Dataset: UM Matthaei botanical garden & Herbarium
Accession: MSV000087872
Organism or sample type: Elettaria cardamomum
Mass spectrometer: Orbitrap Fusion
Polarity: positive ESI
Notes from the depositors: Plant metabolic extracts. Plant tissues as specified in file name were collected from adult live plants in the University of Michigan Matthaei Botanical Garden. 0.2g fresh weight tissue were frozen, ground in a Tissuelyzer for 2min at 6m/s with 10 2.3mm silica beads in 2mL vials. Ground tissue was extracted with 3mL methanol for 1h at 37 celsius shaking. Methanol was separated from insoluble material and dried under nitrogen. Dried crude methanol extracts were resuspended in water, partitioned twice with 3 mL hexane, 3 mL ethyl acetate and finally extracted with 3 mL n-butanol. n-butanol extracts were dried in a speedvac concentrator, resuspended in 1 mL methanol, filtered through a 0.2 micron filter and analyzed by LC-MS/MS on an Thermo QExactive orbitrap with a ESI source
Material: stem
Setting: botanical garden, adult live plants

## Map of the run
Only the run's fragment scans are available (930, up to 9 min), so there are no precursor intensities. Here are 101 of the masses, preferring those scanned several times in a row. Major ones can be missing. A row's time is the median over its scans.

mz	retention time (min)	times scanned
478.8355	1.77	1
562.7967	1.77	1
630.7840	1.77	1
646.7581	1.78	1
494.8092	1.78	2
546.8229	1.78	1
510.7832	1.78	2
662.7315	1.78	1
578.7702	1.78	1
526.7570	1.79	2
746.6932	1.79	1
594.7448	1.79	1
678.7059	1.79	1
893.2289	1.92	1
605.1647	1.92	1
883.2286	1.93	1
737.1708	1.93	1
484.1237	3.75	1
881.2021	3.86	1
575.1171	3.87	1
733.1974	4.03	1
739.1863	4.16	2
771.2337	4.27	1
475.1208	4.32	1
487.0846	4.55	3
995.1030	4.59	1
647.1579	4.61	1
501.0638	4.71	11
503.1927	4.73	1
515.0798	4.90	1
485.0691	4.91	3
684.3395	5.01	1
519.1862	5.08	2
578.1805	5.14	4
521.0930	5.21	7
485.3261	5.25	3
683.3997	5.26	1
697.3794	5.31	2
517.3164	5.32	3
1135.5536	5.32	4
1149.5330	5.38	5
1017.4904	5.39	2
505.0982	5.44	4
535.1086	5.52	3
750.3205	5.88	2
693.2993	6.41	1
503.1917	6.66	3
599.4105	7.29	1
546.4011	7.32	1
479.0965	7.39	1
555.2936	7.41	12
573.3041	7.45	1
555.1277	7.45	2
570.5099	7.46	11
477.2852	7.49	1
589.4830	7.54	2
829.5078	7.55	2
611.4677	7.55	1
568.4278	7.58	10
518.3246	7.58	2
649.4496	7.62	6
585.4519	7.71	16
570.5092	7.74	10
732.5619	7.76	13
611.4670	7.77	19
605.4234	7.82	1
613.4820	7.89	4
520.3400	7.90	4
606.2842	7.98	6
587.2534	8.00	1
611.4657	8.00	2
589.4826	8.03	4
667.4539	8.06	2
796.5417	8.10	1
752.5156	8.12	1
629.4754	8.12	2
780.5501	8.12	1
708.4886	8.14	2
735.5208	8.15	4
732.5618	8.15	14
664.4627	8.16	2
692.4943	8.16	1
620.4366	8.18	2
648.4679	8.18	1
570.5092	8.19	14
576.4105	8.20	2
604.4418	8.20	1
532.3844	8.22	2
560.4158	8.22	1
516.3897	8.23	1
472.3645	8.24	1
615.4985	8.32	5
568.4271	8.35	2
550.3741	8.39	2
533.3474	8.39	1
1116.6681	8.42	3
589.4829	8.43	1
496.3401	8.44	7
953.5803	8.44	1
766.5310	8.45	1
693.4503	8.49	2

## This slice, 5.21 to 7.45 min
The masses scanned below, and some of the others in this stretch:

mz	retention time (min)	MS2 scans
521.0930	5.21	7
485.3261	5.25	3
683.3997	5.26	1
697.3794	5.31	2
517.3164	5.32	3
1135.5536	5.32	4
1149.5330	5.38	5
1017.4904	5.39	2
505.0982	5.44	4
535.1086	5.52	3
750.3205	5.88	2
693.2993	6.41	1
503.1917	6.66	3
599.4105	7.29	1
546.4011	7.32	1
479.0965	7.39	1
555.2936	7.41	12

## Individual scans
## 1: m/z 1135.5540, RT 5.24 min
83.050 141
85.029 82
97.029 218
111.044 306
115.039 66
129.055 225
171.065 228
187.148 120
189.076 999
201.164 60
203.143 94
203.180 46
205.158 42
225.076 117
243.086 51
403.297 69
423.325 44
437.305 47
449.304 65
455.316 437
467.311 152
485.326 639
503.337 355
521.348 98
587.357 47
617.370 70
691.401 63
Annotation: Tentatively CC(=O)OC1C(O)C(OC2C(OC(=O)C34CCC(C)(C)CC3C3=CCC5C6(C)CC(O)C(OC7OC(CO)C(O)C(O)C7O)C(CO)(CO)C6CCC5(C)C3(C)CC4O)OCC(O)C2O)OC(C)C1OC1OCC(O)C(O)C1O or a related isomer (C54H86O25, [M+H]+). (p = 0.52). Likely class: Prenol lipids.
Peak formulas, by exact mass:
- 83.050 C5H7O+
- 85.029 C4H5O2+
- 97.029 C5H5O2+
- 111.044 C6H7O2+
- 115.039 C5H7O3+
- 129.055 C6H9O3+
- 171.065 C8H11O4+
- 187.148 C14H19+
- 189.076 C8H13O5+
- 201.164 C15H21+
- 203.143 C14H19O+
- 203.180 C15H23+
- 225.076 C11H13O5+
- 243.086 C11H15O6+
- 423.325 C29H43O2+
- 437.305 C29H41O3+
- 449.304 C30H41O3+
- 455.316 C29H43O4+
- 485.326 C30H45O5+
- 503.337 C30H47O6+

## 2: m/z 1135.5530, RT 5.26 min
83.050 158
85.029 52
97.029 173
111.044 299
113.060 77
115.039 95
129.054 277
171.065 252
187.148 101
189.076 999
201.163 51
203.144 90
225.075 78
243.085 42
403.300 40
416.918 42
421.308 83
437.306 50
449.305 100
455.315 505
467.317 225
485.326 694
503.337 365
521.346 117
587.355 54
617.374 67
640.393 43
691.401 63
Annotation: Tentatively CC(=O)OC1C(O)C(OC2C(OC(=O)C34CCC(C)(C)CC3C3=CCC5C6(C)CC(O)C(OC7OC(CO)C(O)C(O)C7O)C(CO)(CO)C6CCC5(C)C3(C)CC4O)OCC(O)C2O)OC(C)C1OC1OCC(O)C(O)C1O or a related isomer (C54H86O25, [M+H]+). (p = 0.52). Likely class: Prenol lipids.
Peak formulas, by exact mass:
- 83.050 C5H7O+
- 85.029 C4H5O2+
- 97.029 C5H5O2+
- 111.044 C6H7O2+
- 113.060 C6H9O2+
- 115.039 C5H7O3+
- 129.054 C6H9O3+
- 171.065 C8H11O4+
- 187.148 C14H19+
- 189.076 C8H13O5+
- 201.163 C15H21+
- 203.144 C14H19O+
- 225.075 C11H13O5+
- 243.085 C11H15O6+
- 403.300 C29H39O+
- 437.306 C29H41O3+
- 449.305 C30H41O3+
- 455.315 C29H43O4+
- 467.317 C30H43O4+
- 485.326 C30H45O5+
- 503.337 C30H47O6+

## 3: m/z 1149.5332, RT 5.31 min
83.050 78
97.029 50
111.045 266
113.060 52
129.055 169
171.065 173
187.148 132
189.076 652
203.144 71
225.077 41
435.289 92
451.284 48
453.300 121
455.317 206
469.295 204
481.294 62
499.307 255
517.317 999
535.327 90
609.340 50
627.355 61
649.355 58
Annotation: Likely formula C54H84O26 ([M+H]+, ion C54H85O26+). (p = 0.95). Likely class: Prenol lipids.
Peak formulas, by exact mass:
- 83.050 C5H7O+
- 97.029 C5H5O2+
- 111.045 C6H7O2+
- 113.060 C6H9O2+
- 129.055 C6H9O3+
- 171.065 C8H11O4+
- 187.148 C14H19+
- 189.076 C8H13O5+
- 203.144 C14H19O+
- 225.077 C11H13O5+
- 435.289 C29H39O3+
- 451.284 C29H39O4+
- 453.300 C29H41O4+
- 455.317 C29H43O4+
- 469.295 C29H41O5+
- 481.294 C30H41O5+
- 499.307 C30H43O6+
- 517.317 C30H45O7+

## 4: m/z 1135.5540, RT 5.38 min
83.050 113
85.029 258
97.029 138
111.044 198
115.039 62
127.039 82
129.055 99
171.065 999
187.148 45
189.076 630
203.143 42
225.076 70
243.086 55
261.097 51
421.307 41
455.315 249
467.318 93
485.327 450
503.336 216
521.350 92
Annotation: Tentatively CC(=O)OC1C(O)C(OC2C(OC(=O)C34CCC(C)(C)CC3C3=CCC5C6(C)CC(O)C(OC7OC(CO)C(O)C(O)C7O)C(CO)(CO)C6CCC5(C)C3(C)CC4O)OCC(O)C2O)OC(C)C1OC1OCC(O)C(O)C1O or a related isomer (C54H86O25, [M+H]+). (p = 0.52). Likely class: Prenol lipids.
Peak formulas, by exact mass:
- 83.050 C5H7O+
- 85.029 C4H5O2+
- 97.029 C5H5O2+
- 111.044 C6H7O2+
- 115.039 C5H7O3+
- 127.039 C6H7O3+
- 129.055 C6H9O3+
- 171.065 C8H11O4+
- 187.148 C14H19+
- 189.076 C8H13O5+
- 203.143 C14H19O+
- 225.076 C11H13O5+
- 243.086 C11H15O6+
- 261.097 C11H17O7+
- 455.315 C29H43O4+
- 467.318 C30H43O4+
- 485.327 C30H45O5+
- 503.336 C30H47O6+

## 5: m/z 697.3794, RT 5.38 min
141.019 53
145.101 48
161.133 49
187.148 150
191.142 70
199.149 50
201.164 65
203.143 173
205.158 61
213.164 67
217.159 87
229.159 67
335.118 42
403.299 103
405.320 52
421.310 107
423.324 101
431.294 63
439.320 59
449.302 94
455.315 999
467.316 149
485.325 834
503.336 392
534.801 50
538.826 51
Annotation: Likely formula C36H56O13 ([M+H]+, ion C36H57O13+). (p = 0.98). Likely class: Steroids and steroid derivatives.
Peak formulas, by exact mass:
- 141.019 C6H5O4+
- 145.101 C11H13+
- 161.133 C12H17+
- 187.148 C14H19+
- 191.142 C13H19O+
- 199.149 C15H19+
- 201.164 C15H21+
- 203.143 C14H19O+
- 205.158 C14H21O+
- 213.164 C16H21+
- 217.159 C15H21O+
- 229.159 C16H21O+
- 335.118 C10H23O12+
- 405.320 C22H45O6+
- 421.310 C29H41O2+
- 423.324 C29H43O2+
- 439.320 C29H43O3+
- 455.315 C29H43O4+
- 467.316 C30H43O4+
- 485.325 C30H45O5+
- 503.336 C30H47O6+

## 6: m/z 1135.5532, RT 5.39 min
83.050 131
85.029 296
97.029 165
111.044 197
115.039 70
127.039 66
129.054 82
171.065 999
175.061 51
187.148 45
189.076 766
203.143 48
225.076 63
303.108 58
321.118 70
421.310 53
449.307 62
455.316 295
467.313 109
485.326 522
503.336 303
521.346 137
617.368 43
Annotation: Tentatively CC(=O)OC1C(O)C(OC2C(OC(=O)C34CCC(C)(C)CC3C3=CCC5C6(C)CC(O)C(OC7OC(CO)C(O)C(O)C7O)C(CO)(CO)C6CCC5(C)C3(C)CC4O)OCC(O)C2O)OC(C)C1OC1OCC(O)C(O)C1O or a related isomer (C54H86O25, [M+H]+). (p = 0.52). Likely class: Prenol lipids.
Peak formulas, by exact mass:
- 83.050 C5H7O+
- 85.029 C4H5O2+
- 97.029 C5H5O2+
- 111.044 C6H7O2+
- 115.039 C5H7O3+
- 127.039 C6H7O3+
- 129.054 C6H9O3+
- 171.065 C8H11O4+
- 175.061 C7H11O5+
- 187.148 C14H19+
- 189.076 C8H13O5+
- 203.143 C14H19O+
- 225.076 C11H13O5+
- 303.108 C13H19O8+
- 321.118 C13H21O9+
- 421.310 C29H41O2+
- 449.307 C30H41O3+
- 455.316 C29H43O4+
- 485.326 C30H45O5+
- 503.336 C30H47O6+

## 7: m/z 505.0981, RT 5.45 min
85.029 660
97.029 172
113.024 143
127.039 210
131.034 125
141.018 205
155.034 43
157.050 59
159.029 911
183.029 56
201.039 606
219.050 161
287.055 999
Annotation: Tentatively CC(=O)OC1C(Oc2c(-c3ccc(O)cc3)oc3cc(O)cc(O)c3c2=O)OC(C(=O)O)C(O)C1O or a related isomer (C23H20O13, [M+H]+). (p = 0.52). Likely class: Flavonoids.
Chance of each structure for C23H20O13 [M+H]+:
- 0.16 CC(=O)OC1C(Oc2c(-c3ccc(O)cc3)oc3cc(O)cc(O)c3c2=O)OC(C(=O)O)C(O)C1O
- 0.05 CC(=O)OC1C(O)C(Oc2c(-c3ccc(O)cc3)oc3cc(O)cc(O)c3c2=O)OC(C(=O)O)C1O
- 0.79 other
Peak formulas, by exact mass:
- 85.029 C4H5O2+
- 97.029 C5H5O2+
- 113.024 C5H5O3+
- 127.039 C6H7O3+
- 131.034 C5H7O4+
- 141.018 C6H5O4+
- 155.034 C7H7O4+
- 157.050 C7H9O4+
- 159.029 C6H7O5+
- 183.029 C8H7O5+
- 201.039 C8H9O6+
- 219.050 C8H11O7+
- 287.055 C15H11O6+

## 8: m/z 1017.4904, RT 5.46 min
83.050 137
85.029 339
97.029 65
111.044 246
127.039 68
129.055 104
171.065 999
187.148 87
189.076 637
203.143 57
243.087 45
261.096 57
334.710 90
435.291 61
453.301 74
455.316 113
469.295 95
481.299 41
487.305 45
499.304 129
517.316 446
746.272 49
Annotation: Likely formula C49H76O22 ([M+H]+, ion C49H77O22+). (p = 0.91). Likely class: Prenol lipids.
Peak formulas, by exact mass:
- 83.050 C5H7O+
- 85.029 C4H5O2+
- 97.029 C5H5O2+
- 111.044 C6H7O2+
- 127.039 C6H7O3+
- 129.055 C6H9O3+
- 171.065 C8H11O4+
- 187.148 C14H19+
- 189.076 C8H13O5+
- 203.143 C14H19O+
- 243.087 C11H15O6+
- 261.096 C11H17O7+
- 435.291 C29H39O3+
- 453.301 C29H41O4+
- 455.316 C29H43O4+
- 469.295 C29H41O5+
- 481.299 C23H45O10+
- 487.305 C29H43O6+
- 499.304 C30H43O6+
- 517.316 C30H45O7+

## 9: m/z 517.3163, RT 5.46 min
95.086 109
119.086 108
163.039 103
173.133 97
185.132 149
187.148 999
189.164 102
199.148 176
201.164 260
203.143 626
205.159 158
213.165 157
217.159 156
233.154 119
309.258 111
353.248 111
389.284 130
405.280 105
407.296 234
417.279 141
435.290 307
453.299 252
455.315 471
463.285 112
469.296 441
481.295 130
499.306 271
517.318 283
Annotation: Composition C30H45O7+; not identified further. (p = 1.00).
Peak formulas, by exact mass:
- 95.086 C7H11+
- 119.086 C9H11+
- 163.039 C9H7O3+
- 173.133 C13H17+
- 185.132 C14H17+
- 187.148 C14H19+
- 189.164 C14H21+
- 199.148 C15H19+
- 201.164 C15H21+
- 203.143 C14H19O+
- 205.159 C14H21O+
- 213.165 C16H21+
- 217.159 C15H21O+
- 233.154 C15H21O2+
- 309.258 C23H33+
- 353.248 C24H33O2+
- 389.284 C28H37O+
- 405.280 C28H37O2+
- 407.296 C28H39O2+
- 417.279 C29H37O2+
- 435.290 C29H39O3+
- 453.299 C29H41O4+ (CH2O2 + H2O lost)
- 455.315 C29H43O4+ (CH2O3 lost)
- 463.285 C30H39O4+ (3 H2O lost)
- 469.296 C29H41O5+ (CH4O2 lost)
- 481.295 C30H41O5+ (2 H2O lost)
- 499.306 C30H43O6+ (H2O lost)
- 517.318 C30H45O7+ (precursor)

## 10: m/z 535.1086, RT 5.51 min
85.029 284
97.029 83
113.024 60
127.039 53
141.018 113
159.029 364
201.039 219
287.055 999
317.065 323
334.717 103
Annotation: Tentatively COc1cc(-c2oc3cc(O)cc(O)c3c(=O)c2OC2OC(C(=O)O)C(O)C(O)C2OC(C)=O)ccc1O or a related isomer (C24H22O14, [M+H]+). (p = 0.51). Likely class: Flavonoids. A better scan would help confirm this.
Chance of each structure for C24H22O14 [M+H]+:
- 0.30 COc1cc(-c2oc3cc(O)cc(O)c3c(=O)c2OC2OC(C(=O)O)C(O)C(O)C2OC(C)=O)ccc1O
- 0.70 other
Peak formulas, by exact mass:
- 85.029 C4H5O2+
- 97.029 C5H5O2+
- 113.024 C5H5O3+
- 127.039 C6H7O3+
- 141.018 C6H5O4+
- 159.029 C6H7O5+
- 201.039 C8H9O6+
- 287.055 C15H11O6+
- 317.065 C16H13O7+

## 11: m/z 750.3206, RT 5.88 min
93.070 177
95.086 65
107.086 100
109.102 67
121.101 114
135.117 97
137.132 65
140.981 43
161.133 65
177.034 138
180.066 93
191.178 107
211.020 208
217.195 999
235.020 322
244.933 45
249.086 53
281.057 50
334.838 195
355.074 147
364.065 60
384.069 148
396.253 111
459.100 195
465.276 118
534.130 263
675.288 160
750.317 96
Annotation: Precursor loses C2H5NO2 to 675.288. Small ions: 161.133 C12H17+, 137.132 C10H17+, 135.117 C10H15+, 121.101 C9H13+, 109.102 C8H13+, 107.086 C8H11+, 95.086 C7H11+, 93.070 C7H9+. Formula: undetermined. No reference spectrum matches.

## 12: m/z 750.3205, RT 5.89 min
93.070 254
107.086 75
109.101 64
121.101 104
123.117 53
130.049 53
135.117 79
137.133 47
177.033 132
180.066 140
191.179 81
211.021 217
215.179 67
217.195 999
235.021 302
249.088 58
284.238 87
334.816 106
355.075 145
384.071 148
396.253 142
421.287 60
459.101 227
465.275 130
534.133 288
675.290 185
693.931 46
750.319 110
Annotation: Precursor loses C2H5NO2 to 675.290. Small ions: 135.117 C10H15+, 130.049 C5H8NO3+, 123.117 C9H15+, 121.101 C9H13+, 109.101 C8H13+, 107.086 C8H11+, 93.070 C7H9+. Formula: undetermined. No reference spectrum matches.

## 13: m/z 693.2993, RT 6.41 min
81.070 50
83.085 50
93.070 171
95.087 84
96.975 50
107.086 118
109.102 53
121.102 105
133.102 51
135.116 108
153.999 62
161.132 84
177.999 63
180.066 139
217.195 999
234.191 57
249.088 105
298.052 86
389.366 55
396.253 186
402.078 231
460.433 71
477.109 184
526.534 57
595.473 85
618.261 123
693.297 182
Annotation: Small ions: 161.132 C12H17+, 135.116 C10H15+, 133.102 C10H13+, 121.102 C9H13+, 109.102 C8H13+, 107.086 C8H11+, 93.070 C7H9+, 83.085 C6H11+, 81.070 C6H9+. Formula: undetermined. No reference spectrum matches.

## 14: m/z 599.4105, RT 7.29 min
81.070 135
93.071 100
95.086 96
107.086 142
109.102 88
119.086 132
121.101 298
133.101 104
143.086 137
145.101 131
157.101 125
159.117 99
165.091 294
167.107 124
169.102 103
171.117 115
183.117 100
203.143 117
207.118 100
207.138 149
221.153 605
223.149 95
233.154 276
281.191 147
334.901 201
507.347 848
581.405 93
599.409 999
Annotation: Composition C40H55O4+; not identified further. (p = 0.95). Likely class: Prenol lipids.
Peak formulas, by exact mass:
- 81.070 C6H9+
- 93.071 C7H9+
- 95.086 C7H11+
- 107.086 C8H11+
- 109.102 C8H13+
- 119.086 C9H11+
- 121.101 C9H13+
- 133.101 C10H13+
- 143.086 C11H11+
- 145.101 C11H13+
- 157.101 C12H13+
- 159.117 C12H15+
- 165.091 C10H13O2+
- 167.107 C10H15O2+
- 169.102 C13H13+
- 171.117 C13H15+
- 183.117 C14H15+
- 203.143 C14H19O+
- 207.118 C16H15+
- 207.138 C13H19O2+
- 221.153 C14H21O2+
- 223.149 C17H19+
- 233.154 C15H21O2+
- 281.191 C20H25O+
- 507.347 C33H47O4+ (C7H8 lost)
- 599.409 C40H55O4+ (precursor)

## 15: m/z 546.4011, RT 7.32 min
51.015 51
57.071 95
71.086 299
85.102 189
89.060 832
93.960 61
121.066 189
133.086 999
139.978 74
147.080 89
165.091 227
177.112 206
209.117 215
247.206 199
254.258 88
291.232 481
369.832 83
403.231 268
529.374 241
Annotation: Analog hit: Nonoxynol-9 | CCCCCCCCCc1ccc(OCCOCCOCCOCCOCCOCCOCCOCCOCCO)cc1 | [M+NH4]+ | delta -88.0524 | -C4H8O2. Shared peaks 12, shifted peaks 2. So [M+NH4]+ of C29H52O8. The link is tentative.
Peak formulas, by exact mass:
- 57.071 C4H9+
- 71.086 C5H11+
- 85.102 C6H13+
- 121.066 C8H9O+
- 147.080 C10H11O+
- 165.091 C10H13O2+
- 209.117 C12H17O3+
- 247.206 C17H27O+
- 291.232 C19H31O2+
- 403.231 C20H35O8+
- 529.374 C29H53O8+ (NH3 lost)

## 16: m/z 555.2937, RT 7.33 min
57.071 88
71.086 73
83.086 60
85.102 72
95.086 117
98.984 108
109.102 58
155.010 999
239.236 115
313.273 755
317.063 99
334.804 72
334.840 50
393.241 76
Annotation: Likely the lipid LPI 16:0 (C25H49O12P, [M+H-H2O]+). (p = 0.72).
Peak formulas, by exact mass:
- 57.071 C4H9+
- 71.086 C5H11+
- 83.086 C6H11+
- 85.102 C6H13+
- 95.086 C7H11+
- 98.984 H4O4P+
- 109.102 C8H13+
- 155.010 C3H8O5P+
- 239.236 C16H31O+
- 313.273 C19H37O3+
- 317.063 C9H18O10P+
- 393.241 C19H38O6P+

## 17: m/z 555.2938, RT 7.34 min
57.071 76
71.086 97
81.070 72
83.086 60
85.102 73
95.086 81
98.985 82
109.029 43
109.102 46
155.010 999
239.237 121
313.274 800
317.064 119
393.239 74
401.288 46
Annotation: Likely the lipid LPI 16:0 (C25H49O12P, [M+H-H2O]+). (p = 0.72).
Peak formulas, by exact mass:
- 57.071 C4H9+
- 71.086 C5H11+
- 81.070 C6H9+
- 83.086 C6H11+
- 85.102 C6H13+
- 95.086 C7H11+
- 98.985 H4O4P+
- 109.029 C6H5O2+
- 109.102 C8H13+
- 155.010 C3H8O5P+
- 239.237 C16H31O+
- 313.274 C19H37O3+
- 317.064 C9H18O10P+
- 393.239 C19H38O6P+
- 401.288 C22H41O6+

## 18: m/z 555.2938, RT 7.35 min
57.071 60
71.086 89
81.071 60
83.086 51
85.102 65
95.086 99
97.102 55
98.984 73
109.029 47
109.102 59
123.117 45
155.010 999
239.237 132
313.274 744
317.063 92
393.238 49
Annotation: Likely the lipid LPI 16:0 (C25H49O12P, [M+H-H2O]+). (p = 0.72).
Peak formulas, by exact mass:
- 57.071 C4H9+
- 71.086 C5H11+
- 81.071 C6H9+
- 83.086 C6H11+
- 85.102 C6H13+
- 95.086 C7H11+
- 97.102 C7H13+
- 98.984 H4O4P+
- 109.029 C6H5O2+
- 109.102 C8H13+
- 123.117 C9H15+
- 155.010 C3H8O5P+
- 239.237 C16H31O+
- 313.274 C19H37O3+
- 317.063 C9H18O10P+
- 393.238 C19H38O6P+

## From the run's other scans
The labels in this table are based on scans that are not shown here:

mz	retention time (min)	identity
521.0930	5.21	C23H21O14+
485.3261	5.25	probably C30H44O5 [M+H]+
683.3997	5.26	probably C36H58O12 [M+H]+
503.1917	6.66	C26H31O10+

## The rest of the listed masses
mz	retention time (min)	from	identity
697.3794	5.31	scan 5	probably C36H56O13 [M+H]+
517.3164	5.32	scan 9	C30H45O7+
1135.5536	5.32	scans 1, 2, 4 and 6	tentatively CC(=O)OC1C(O)C(OC2C(OC(=O)C34CCC(C)(C)CC3C3=CCC5C6(C)CC(O)C(OC7OC(CO)C(O)C(O)C7O)C(CO)(CO)C6CCC5(C)C3(C)CC4O)OCC(O)C2O)OC(C)C1OC1OCC(O)C(O)C1O or an isomer, C54H86O25 [M+H]+
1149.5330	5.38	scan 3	probably C54H84O26 [M+H]+
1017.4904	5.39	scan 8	probably C49H76O22 [M+H]+
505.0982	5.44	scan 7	tentatively CC(=O)OC1C(Oc2c(-c3ccc(O)cc3)oc3cc(O)cc(O)c3c2=O)OC(C(=O)O)C(O)C1O or an isomer, C23H20O13 [M+H]+
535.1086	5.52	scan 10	tentatively COc1cc(-c2oc3cc(O)cc(O)c3c(=O)c2OC2OC(C(=O)O)C(O)C(O)C2OC(C)=O)ccc1O or an isomer, C24H22O14 [M+H]+
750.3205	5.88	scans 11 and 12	unknown
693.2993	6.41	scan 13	unknown
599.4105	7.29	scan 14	C40H55O4+
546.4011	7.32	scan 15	probably C29H52O8 [M+NH4]+
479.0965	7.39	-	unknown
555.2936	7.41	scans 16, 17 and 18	likely LPI 16:0, C25H49O12P [M+H-H2O]+